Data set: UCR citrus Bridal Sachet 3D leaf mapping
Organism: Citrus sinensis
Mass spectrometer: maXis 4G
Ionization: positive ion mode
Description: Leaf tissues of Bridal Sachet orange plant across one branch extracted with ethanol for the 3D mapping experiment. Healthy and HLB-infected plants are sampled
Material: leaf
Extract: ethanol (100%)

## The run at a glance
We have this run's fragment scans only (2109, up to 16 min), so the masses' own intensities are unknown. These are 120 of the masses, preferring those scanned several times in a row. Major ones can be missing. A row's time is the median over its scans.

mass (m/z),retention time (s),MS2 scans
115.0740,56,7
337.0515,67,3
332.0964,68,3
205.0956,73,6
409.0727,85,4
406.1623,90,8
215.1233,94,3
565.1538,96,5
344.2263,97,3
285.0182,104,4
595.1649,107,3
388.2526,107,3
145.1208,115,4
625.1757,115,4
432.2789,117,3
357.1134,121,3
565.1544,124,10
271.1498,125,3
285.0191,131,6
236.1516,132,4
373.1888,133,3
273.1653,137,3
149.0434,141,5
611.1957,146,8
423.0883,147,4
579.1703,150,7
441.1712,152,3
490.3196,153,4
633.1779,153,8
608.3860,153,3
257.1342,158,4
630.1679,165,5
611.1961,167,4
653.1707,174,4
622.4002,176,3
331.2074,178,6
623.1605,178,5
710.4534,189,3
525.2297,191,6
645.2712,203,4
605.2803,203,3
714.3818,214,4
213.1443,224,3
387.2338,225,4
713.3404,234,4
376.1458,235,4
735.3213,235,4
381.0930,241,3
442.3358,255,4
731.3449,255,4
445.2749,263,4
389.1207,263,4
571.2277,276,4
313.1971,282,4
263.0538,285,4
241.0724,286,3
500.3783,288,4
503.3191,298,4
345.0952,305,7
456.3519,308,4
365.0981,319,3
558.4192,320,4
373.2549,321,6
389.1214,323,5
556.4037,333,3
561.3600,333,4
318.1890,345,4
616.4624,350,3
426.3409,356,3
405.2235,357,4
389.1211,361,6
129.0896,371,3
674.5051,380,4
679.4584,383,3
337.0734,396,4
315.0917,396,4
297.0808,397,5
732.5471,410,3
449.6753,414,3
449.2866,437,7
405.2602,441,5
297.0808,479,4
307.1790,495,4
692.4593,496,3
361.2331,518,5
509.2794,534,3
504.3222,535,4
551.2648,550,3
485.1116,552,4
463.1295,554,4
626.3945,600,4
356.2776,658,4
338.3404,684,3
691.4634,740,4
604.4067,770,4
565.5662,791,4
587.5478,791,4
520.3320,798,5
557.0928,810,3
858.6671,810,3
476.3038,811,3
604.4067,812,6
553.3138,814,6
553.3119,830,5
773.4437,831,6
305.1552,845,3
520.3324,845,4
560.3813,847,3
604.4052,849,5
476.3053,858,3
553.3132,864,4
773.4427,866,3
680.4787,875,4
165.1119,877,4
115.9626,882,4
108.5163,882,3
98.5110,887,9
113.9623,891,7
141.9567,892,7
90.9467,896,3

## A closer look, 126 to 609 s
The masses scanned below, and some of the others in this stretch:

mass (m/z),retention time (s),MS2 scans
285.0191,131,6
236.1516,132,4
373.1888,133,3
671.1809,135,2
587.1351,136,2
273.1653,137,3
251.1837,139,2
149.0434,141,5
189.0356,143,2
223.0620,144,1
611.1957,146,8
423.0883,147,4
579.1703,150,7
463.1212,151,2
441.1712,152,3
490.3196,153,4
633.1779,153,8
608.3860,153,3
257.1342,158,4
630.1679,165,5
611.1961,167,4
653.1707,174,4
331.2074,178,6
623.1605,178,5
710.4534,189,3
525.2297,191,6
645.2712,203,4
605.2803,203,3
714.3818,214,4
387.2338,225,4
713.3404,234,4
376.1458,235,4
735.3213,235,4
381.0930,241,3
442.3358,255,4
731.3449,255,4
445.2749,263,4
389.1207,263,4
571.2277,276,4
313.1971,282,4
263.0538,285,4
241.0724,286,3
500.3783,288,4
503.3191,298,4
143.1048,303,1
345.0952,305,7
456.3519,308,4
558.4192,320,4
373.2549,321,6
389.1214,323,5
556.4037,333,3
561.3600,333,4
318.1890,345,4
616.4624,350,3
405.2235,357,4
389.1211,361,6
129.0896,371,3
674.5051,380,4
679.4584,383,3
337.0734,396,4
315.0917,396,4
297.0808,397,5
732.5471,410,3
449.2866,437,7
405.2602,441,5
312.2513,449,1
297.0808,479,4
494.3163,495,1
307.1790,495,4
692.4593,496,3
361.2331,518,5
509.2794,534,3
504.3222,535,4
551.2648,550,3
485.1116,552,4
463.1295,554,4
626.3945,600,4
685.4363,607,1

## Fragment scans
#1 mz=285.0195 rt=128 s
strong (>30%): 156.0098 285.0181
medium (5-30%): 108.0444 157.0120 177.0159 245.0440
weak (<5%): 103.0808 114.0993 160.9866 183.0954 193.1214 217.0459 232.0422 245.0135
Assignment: Tentatively Sulfachloropyridazine, Nc1ccc(S(=O)(=O)Nc2ccc(Cl)nn2)cc1 (C10H9ClN4O2S, [M+H]+). (p = 0.58). Class: Benzene and substituted derivatives.
Possible structures for C10H9ClN4O2S [M+H]+ (probability): 58% Sulfachloropyridazine, Nc1ccc(S(=O)(=O)Nc2ccc(Cl)nn2)cc1; 33% Sulfaclozine, Nc1ccc(S(=O)(=O)Nc2cncc(Cl)n2)cc1; 9% not listed
Fragment ions: 285.0181 C10H10ClN4O2S+ (precursor); 177.0159 C4H6ClN4O2+; 156.0098 C6H6NO2S+; 108.0444 C6H6NO+

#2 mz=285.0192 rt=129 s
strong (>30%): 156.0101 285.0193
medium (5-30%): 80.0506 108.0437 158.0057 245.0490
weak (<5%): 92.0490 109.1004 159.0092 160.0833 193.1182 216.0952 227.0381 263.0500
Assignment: Tentatively Sulfachloropyridazine, Nc1ccc(S(=O)(=O)Nc2ccc(Cl)nn2)cc1 (C10H9ClN4O2S, [M+H]+). (p = 0.58). Class: Benzene and substituted derivatives.
Possible structures for C10H9ClN4O2S [M+H]+ (probability): 58% Sulfachloropyridazine, Nc1ccc(S(=O)(=O)Nc2ccc(Cl)nn2)cc1; 33% Sulfaclozine, Nc1ccc(S(=O)(=O)Nc2cncc(Cl)n2)cc1; 3% sulfachlorpyrazine, Nc1ccc(S(=O)(=O)Nc2cnc(Cl)cn2)cc1; 6% not listed
Fragment ions: 285.0193 C10H10ClN4O2S+ (precursor); 156.0101 C6H6NO2S+; 108.0437 C6H6NO+; 92.0490 C6H6N+; 80.0506 C5H6N+

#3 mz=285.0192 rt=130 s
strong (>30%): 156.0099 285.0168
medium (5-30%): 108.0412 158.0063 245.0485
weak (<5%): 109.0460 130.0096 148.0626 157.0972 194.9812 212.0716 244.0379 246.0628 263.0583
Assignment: Tentatively Sulfachloropyridazine, Nc1ccc(S(=O)(=O)Nc2ccc(Cl)nn2)cc1 (C10H9ClN4O2S, [M+H]+). (p = 0.61).
Possible structures for C10H9ClN4O2S [M+H]+ (probability): 61% Sulfachloropyridazine, Nc1ccc(S(=O)(=O)Nc2ccc(Cl)nn2)cc1; 39% not listed
Fragment ions: 285.0168 C10H10ClN4O2S+ (precursor); 156.0099 C6H6NO2S+

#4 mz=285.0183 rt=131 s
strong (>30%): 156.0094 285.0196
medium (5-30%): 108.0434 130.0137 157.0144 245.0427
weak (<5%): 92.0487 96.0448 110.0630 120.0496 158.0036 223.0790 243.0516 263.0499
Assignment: Tentatively Sulfachloropyridazine, Nc1ccc(S(=O)(=O)Nc2ccc(Cl)nn2)cc1 (C10H9ClN4O2S, [M+H]+). (p = 0.52). Class: Benzene and substituted derivatives. This scan alone may not settle the call.
Possible structures for C10H9ClN4O2S [M+H]+ (probability): 52% Sulfachloropyridazine, Nc1ccc(S(=O)(=O)Nc2ccc(Cl)nn2)cc1; 28% Sulfaclozine, Nc1ccc(S(=O)(=O)Nc2cncc(Cl)n2)cc1; 20% not listed
Fragment ions: 285.0196 C10H10ClN4O2S+ (precursor); 108.0434 C6H6NO+; 92.0487 C6H6N+

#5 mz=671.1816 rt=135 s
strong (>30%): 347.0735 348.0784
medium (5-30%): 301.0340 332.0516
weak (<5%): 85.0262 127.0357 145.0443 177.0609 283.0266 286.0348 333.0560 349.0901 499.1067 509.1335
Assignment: Ion C29H35O18+, likely [M+H]+ of C29H34O18; structure open. (p = 0.94). Class: Flavonoids.
Possible structures for C29H34O18 [M+H]+ (probability): 8% COc1cc(-c2oc3cc(O)c(OC)c(O)c3c(=O)c2OC2OC(COC3OC(CO)C(O)C(O)C3O)C(O)C(O)C2O)ccc1O; 3% Limocitrin 3-O-sophoroside, COc1cc(-c2oc3c(OC)c(O)cc(O)c3c(=O)c2OC2OC(CO)C(O)C(O)C2OC2OC(CO)C(O)C(O)C2O)ccc1O; 3% COc1cc(-c2oc3c(OC)c(O)cc(O)c3c(=O)c2OC2OC(COC3OC(CO)C(O)C(O)C3O)C(O)C(O)C2O)ccc1O (in silico); 86% not listed
Fragment ions: 347.0735 C17H15O8+; 301.0340 C15H9O7+

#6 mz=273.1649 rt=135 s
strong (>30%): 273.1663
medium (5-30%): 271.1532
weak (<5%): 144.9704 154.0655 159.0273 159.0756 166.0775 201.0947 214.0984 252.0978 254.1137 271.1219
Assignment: Tentative composition C12H26NaO5+. Another ion of the same compound would help confirm this.

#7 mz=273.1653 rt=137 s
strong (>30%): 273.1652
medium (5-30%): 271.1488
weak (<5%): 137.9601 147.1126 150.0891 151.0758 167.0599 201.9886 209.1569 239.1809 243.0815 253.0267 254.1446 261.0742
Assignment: Tentative composition C12H26NaO5+. Another ion of the same compound would help confirm this.

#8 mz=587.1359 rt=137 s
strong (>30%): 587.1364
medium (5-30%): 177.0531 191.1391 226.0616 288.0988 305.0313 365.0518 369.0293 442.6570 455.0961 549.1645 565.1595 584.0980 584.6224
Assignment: Tentative composition C26H28NaO14+. This scan alone may not settle the call. (p = 0.81).
Fragment ions: 365.0518 C16H13O10+; 191.1391 C11H20NaO+

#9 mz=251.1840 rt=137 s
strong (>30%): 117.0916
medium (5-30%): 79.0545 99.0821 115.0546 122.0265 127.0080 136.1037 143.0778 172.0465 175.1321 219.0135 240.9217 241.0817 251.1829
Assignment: Tentative composition C12H27O5+. This scan alone may not settle the call. (p = 0.73).
Possible structures for C12H26O5 [M+H]+ (probability): 13% Tetrapropylene glycol, CC(O)COC(C)COC(C)COC(C)CO; 3% CC(O)COC(C)COCC(C)OCC(C)O; 84% not listed
Fragment ions: 251.1829 C12H27O5+ (precursor); 175.1321 C9H19O3+ loss of C3H8O2; 117.0916 C6H13O2+; 79.0545 C6H7+

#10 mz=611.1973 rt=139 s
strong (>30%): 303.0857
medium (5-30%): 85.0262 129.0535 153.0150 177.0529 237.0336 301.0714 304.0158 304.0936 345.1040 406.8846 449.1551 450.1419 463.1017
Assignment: Ion C28H35O15+, likely [M+H]+ of C28H34O15; structure open. (p = 1.00).
Possible structures for C28H34O15 [M+H]+ (probability): 17% Hesperidin, COc1ccc(C2CC(=O)c3c(O)cc(OC4OC(COC5OC(C)C(O)C(O)C5O)C(O)C(O)C4O)cc3O2)cc1O; 11% Neohesperidin, COc1ccc(C2CC(=O)c3c(O)cc(OC4OC(CO)C(O)C(O)C4OC4OC(C)C(O)C(O)C4O)cc3O2)cc1O; 3% Clematin, COc1cc(C2CC(=O)c3c(O)cc(OC4OC(COC5OC(C)C(O)C(O)C5O)C(O)C(O)C4O)cc3O2)ccc1O; 3% COc1ccc(C=CC(=O)c2c(O)cc(OC3OC(CO)C(O)C(O)C3OC3OC(C)C(O)C(O)C3O)cc2O)cc1O; 66% not listed
Fragment ions: 463.1017 C25H19O9+; 449.1551 C26H25O7+; 345.1040 C11H21O12+; 303.0857 C16H15O6+; 301.0714 C16H13O6+; 177.0529 C10H9O3+; 129.0535 C6H9O3+

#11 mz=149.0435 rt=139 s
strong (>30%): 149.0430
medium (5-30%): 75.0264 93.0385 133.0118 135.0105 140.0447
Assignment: Tentative composition C5H9O5+. This scan alone may not settle the call.

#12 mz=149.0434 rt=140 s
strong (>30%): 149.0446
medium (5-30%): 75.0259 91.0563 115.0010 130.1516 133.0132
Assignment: Tentative composition C6H13S2+. (p = 0.86).
Fragment ions: 149.0446 C6H13S2+ (precursor); 133.0132 C5H9S2+ loss of CH4; 91.0563 C4H11S+ loss of C2H2S; 75.0259 C3H7S+ loss of C3H6S

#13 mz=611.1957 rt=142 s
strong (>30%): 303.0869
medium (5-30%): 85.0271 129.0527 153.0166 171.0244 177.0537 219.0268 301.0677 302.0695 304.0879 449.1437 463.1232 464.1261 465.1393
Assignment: [M+H]+ of C28H34O15; a weak lead is Hesperidin, COc1ccc(C2CC(=O)c3c(O)cc(OC4OC(COC5OC(C)C(O)C(O)C5O)C(O)C(O)C4O)cc3O2)cc1O or something close to it. (p = 0.65).
Fragment ions: 465.1393 C22H25O11+; 463.1232 C22H23O11+; 449.1437 C22H25O10+; 303.0869 C16H15O6+; 301.0677 C16H13O6+; 219.0268 C11H7O5+; 177.0537 C10H9O3+; 153.0166 C7H5O4+; 129.0527 C6H9O3+; 85.0271 C4H5O2+

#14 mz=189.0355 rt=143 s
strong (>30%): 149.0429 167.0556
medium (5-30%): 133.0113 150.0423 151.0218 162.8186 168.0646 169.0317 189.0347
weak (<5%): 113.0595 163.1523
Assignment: Likely siloxane background ion. (p = 0.95)

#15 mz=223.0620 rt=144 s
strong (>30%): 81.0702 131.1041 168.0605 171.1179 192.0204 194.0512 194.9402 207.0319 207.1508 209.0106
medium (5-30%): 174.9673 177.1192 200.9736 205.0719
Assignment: Precursor loses CH5N to 192.0204. By mass alone: 81.0702 C6H9+. Formula: undetermined. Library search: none.

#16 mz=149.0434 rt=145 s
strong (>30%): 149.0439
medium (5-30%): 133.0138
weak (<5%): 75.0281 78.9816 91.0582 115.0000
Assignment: Tentative composition C5H9O5+. This scan alone may not settle the call. (p = 0.82).
Possible structures for C5H8O5 [M+H]+ (probability): 13% Ribono-1,4-lactone, O=C1OC(CO)C(O)C1O; 87% not listed
Fragment ions: 149.0439 C5H9O5+ (precursor); 133.0138 C4H5O5+ loss of CH4

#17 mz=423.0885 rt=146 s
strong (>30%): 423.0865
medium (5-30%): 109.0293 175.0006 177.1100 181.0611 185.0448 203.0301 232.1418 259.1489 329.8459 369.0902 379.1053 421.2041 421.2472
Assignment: Tentative composition C17H20NaO11+. This scan alone may not settle the call.

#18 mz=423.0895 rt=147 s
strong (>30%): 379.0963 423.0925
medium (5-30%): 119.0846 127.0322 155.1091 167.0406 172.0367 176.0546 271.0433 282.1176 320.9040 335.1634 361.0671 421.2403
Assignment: Tentative composition C17H20NaO11+. This scan alone may not settle the call.

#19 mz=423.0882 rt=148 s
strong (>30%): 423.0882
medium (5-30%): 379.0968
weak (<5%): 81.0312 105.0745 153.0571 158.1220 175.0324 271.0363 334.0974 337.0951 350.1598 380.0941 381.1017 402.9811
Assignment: Tentative composition C17H20NaO11+. This scan alone may not settle the call.

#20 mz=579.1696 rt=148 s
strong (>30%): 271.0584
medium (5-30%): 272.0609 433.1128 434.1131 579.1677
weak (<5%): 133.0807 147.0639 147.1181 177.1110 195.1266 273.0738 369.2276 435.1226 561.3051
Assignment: [M+H]+ of C27H30O14; a weak lead is Isorhoifolin, CC1OC(OCC2OC(Oc3cc(O)c4c(=O)cc(-c5ccc(O)cc5)oc4c3)C(O)C(O)C2O)C(O)C(O)C1O or something close to it. (p = 0.65).
Fragment ions: 579.1677 C27H31O14+ (precursor); 433.1128 C21H21O10+; 273.0738 C15H13O5+; 271.0584 C15H11O5+

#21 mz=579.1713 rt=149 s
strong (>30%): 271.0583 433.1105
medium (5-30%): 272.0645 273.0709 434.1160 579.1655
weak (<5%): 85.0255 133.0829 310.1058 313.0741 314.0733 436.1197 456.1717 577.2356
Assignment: [M+H]+ of C27H30O14; a weak lead is Isorhoifolin, CC1OC(OCC2OC(Oc3cc(O)c4c(=O)cc(-c5ccc(O)cc5)oc4c3)C(O)C(O)C2O)C(O)C(O)C1O or something close to it. (p = 0.66).
Fragment ions: 579.1655 C27H31O14+ (precursor); 433.1105 C21H21O10+; 271.0583 C15H11O5+

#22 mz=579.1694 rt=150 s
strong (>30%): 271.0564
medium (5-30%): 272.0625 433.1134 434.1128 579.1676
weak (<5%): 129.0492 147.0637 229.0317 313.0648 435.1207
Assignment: Ion formula C27H31O14+; adduct and structure open. This scan alone may not settle the call.

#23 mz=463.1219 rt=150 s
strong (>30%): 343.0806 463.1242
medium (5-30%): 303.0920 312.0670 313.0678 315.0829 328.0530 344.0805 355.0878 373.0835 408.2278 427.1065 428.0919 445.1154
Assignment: Ion formula C22H23O11+; adduct and structure open. This scan alone may not settle the call.

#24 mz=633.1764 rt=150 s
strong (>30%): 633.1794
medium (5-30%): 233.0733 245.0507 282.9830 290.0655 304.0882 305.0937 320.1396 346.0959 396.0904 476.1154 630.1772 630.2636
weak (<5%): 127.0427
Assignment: [M+Na]+ of C28H34O15; probably COc1cc(C2CC(=O)c3c(O)cc(OC4OC(CO)C(O)C(O)C4OC4OC(C)C(O)C(O)C4O)cc3O2)ccc1O or a near isomer. This scan alone may not settle the call. (p = 0.77).
Fragment ions: 633.1794 C28H34NaO15+ (precursor); 245.0507 C6H13O10+

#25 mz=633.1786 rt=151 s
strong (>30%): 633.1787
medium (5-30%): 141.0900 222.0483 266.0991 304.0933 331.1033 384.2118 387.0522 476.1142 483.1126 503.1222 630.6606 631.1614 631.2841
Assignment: Tentative composition C28H34NaO15+. (p = 0.86).
Fragment ions: 633.1787 C28H34NaO15+ (precursor); 331.1033 C14H19O9+; 141.0900 C8H13O2+

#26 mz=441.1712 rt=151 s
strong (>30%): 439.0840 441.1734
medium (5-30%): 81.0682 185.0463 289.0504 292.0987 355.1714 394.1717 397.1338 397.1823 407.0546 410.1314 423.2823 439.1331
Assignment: Tentative composition C19H30NaO10+. This scan alone may not settle the call.

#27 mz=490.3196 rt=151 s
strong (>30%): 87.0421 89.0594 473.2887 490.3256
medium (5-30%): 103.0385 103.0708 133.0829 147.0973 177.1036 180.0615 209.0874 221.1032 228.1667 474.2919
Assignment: Tentative composition C21H48NO11+. This scan alone may not settle the call.

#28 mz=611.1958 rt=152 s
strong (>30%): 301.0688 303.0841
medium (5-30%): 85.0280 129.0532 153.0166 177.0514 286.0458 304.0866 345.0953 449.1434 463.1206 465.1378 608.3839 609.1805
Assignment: [M+H]+ of C28H34O15; a weak lead is Hesperidin, COc1ccc(C2CC(=O)c3c(O)cc(OC4OC(COC5OC(C)C(O)C(O)C5O)C(O)C(O)C4O)cc3O2)cc1O or something close to it. (p = 0.66). Class: Flavonoids.
Fragment ions: 465.1378 C22H25O11+; 463.1206 C22H23O11+; 449.1434 C22H25O10+; 345.0953 C18H17O7+; 303.0841 C16H15O6+; 301.0688 C16H13O6+; 153.0166 C7H5O4+; 129.0532 C6H9O3+; 85.0280 C4H5O2+

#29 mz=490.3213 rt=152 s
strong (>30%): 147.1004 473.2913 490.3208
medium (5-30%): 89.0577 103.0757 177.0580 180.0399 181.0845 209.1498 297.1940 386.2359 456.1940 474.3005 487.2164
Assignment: Tentative composition C21H48NO11+. (p = 0.58).
Possible structures for C21H44O11 [M+NH4]+ (probability): 38% COCCOCCOCCOCCOCCOCCOCCOCCOCCOCCO; 62% not listed
Fragment ions: 490.3208 C21H48NO11+ (precursor); 473.2913 C21H45O11+ loss of NH3; 386.2359 C16H36NO9+; 181.0845 C10H13O3+; 147.1004 C7H15O3+; 103.0757 C5H11O2+

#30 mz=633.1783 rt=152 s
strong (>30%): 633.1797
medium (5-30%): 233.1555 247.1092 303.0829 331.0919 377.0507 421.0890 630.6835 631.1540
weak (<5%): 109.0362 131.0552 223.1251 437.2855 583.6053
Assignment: Tentative composition C28H34NaO15+. This scan alone may not settle the call.

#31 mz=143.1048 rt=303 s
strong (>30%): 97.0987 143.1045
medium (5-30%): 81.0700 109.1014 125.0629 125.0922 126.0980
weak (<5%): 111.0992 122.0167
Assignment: Precursor loses CH2O2 to 97.0987. By mass alone: 81.0700 C6H9+. Formula: undetermined. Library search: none.

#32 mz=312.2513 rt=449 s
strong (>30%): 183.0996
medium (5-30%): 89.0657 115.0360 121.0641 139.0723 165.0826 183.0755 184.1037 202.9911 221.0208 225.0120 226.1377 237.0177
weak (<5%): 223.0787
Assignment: Ion formula C18H34NO3+; adduct and structure open. This scan alone may not settle the call. (p = 0.93).
Fragment ions: 183.0996 C10H15O3+; 121.0641 C8H9O+

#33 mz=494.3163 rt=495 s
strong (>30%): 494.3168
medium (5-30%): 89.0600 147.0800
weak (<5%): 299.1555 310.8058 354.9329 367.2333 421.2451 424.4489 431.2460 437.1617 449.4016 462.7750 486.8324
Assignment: By mass alone: 89.0600 C4H9O2+. Formula: undetermined. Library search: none.

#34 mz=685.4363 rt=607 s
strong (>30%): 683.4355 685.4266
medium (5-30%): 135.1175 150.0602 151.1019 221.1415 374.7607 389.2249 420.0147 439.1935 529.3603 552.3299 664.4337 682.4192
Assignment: By mass alone: 135.1175 C10H15+. Formula: undetermined. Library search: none.

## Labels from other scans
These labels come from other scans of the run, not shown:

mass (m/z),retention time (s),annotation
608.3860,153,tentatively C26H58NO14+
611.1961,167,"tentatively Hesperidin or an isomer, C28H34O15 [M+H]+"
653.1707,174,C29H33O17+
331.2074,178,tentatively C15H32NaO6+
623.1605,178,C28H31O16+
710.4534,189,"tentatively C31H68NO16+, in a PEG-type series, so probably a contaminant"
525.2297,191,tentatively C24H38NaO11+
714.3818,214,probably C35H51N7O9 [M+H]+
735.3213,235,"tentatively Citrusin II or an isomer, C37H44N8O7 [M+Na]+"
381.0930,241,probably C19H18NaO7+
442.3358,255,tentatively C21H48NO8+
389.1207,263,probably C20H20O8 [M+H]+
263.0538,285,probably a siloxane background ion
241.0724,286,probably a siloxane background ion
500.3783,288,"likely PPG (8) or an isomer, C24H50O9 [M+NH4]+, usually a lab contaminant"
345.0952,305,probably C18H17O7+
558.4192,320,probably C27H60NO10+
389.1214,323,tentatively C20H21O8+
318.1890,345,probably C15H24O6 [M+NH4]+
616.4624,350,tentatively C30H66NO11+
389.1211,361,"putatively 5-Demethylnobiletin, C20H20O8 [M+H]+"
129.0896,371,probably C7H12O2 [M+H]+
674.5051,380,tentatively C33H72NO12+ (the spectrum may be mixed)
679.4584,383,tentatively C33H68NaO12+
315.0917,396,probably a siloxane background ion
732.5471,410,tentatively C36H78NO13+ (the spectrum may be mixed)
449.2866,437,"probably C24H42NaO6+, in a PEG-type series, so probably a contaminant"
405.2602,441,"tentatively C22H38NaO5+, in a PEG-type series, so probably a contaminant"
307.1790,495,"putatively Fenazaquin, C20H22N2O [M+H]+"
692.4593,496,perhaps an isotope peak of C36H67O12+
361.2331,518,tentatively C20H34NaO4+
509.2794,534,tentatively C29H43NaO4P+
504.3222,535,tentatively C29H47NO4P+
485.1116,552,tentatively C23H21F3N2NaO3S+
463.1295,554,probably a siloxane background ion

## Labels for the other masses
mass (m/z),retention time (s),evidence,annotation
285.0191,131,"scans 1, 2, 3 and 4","tentatively Sulfachloropyridazine, C10H9ClN4O2S [M+H]+, often an added standard"
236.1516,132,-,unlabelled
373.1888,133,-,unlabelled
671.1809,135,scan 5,probably C29H34O18 [M+H]+
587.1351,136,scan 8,tentatively C26H28NaO14+
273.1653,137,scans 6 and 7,tentatively C12H26NaO5+
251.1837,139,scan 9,tentatively C12H27O5+
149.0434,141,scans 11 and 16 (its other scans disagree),tentatively C5H9O5+
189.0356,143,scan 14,probably a siloxane background ion
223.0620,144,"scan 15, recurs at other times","unlabelled (perhaps background, or a peak's tail)"
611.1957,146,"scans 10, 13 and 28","tentatively Hesperidin or an isomer, C28H34O15 [M+H]+"
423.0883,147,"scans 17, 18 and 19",tentatively C17H20NaO11+
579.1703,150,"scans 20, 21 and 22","tentatively Isorhoifolin or an isomer, C27H30O14 [M+H]+"
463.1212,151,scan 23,probably C22H23O11+
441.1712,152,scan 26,tentatively C19H30NaO10+
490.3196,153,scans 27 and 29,"tentatively C21H48NO11+, in a PEG-type series, so probably a contaminant"
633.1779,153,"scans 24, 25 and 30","likely COc1cc(C2CC(=O)c3c(O)cc(OC4OC(CO)C(O)C(O)C4OC4OC(C)C(O)C(O)C4O)cc3O2)ccc1O or an isomer, C28H34O15 [M+Na]+"
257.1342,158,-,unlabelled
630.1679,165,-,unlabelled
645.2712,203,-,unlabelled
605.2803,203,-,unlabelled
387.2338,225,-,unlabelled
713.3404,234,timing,probably [M+H]+ of the molecule that gives 735.3213 (tentatively Citrusin II or an isomer)
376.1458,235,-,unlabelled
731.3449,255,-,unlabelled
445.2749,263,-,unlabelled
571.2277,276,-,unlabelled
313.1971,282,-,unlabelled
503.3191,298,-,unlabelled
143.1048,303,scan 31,unlabelled
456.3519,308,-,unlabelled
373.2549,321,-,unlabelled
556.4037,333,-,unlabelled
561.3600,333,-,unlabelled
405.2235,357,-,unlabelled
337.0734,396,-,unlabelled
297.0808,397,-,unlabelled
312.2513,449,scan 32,probably C18H34NO3+
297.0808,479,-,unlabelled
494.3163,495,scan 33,unlabelled
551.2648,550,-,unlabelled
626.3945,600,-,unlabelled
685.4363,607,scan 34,unlabelled

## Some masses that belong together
- At 235 s, 2 masses probably come from one molecule, tentatively Citrusin II or an isomer (C37H44N8O7): 735.3213 [M+Na]+ and 713.3404 [M+H]+.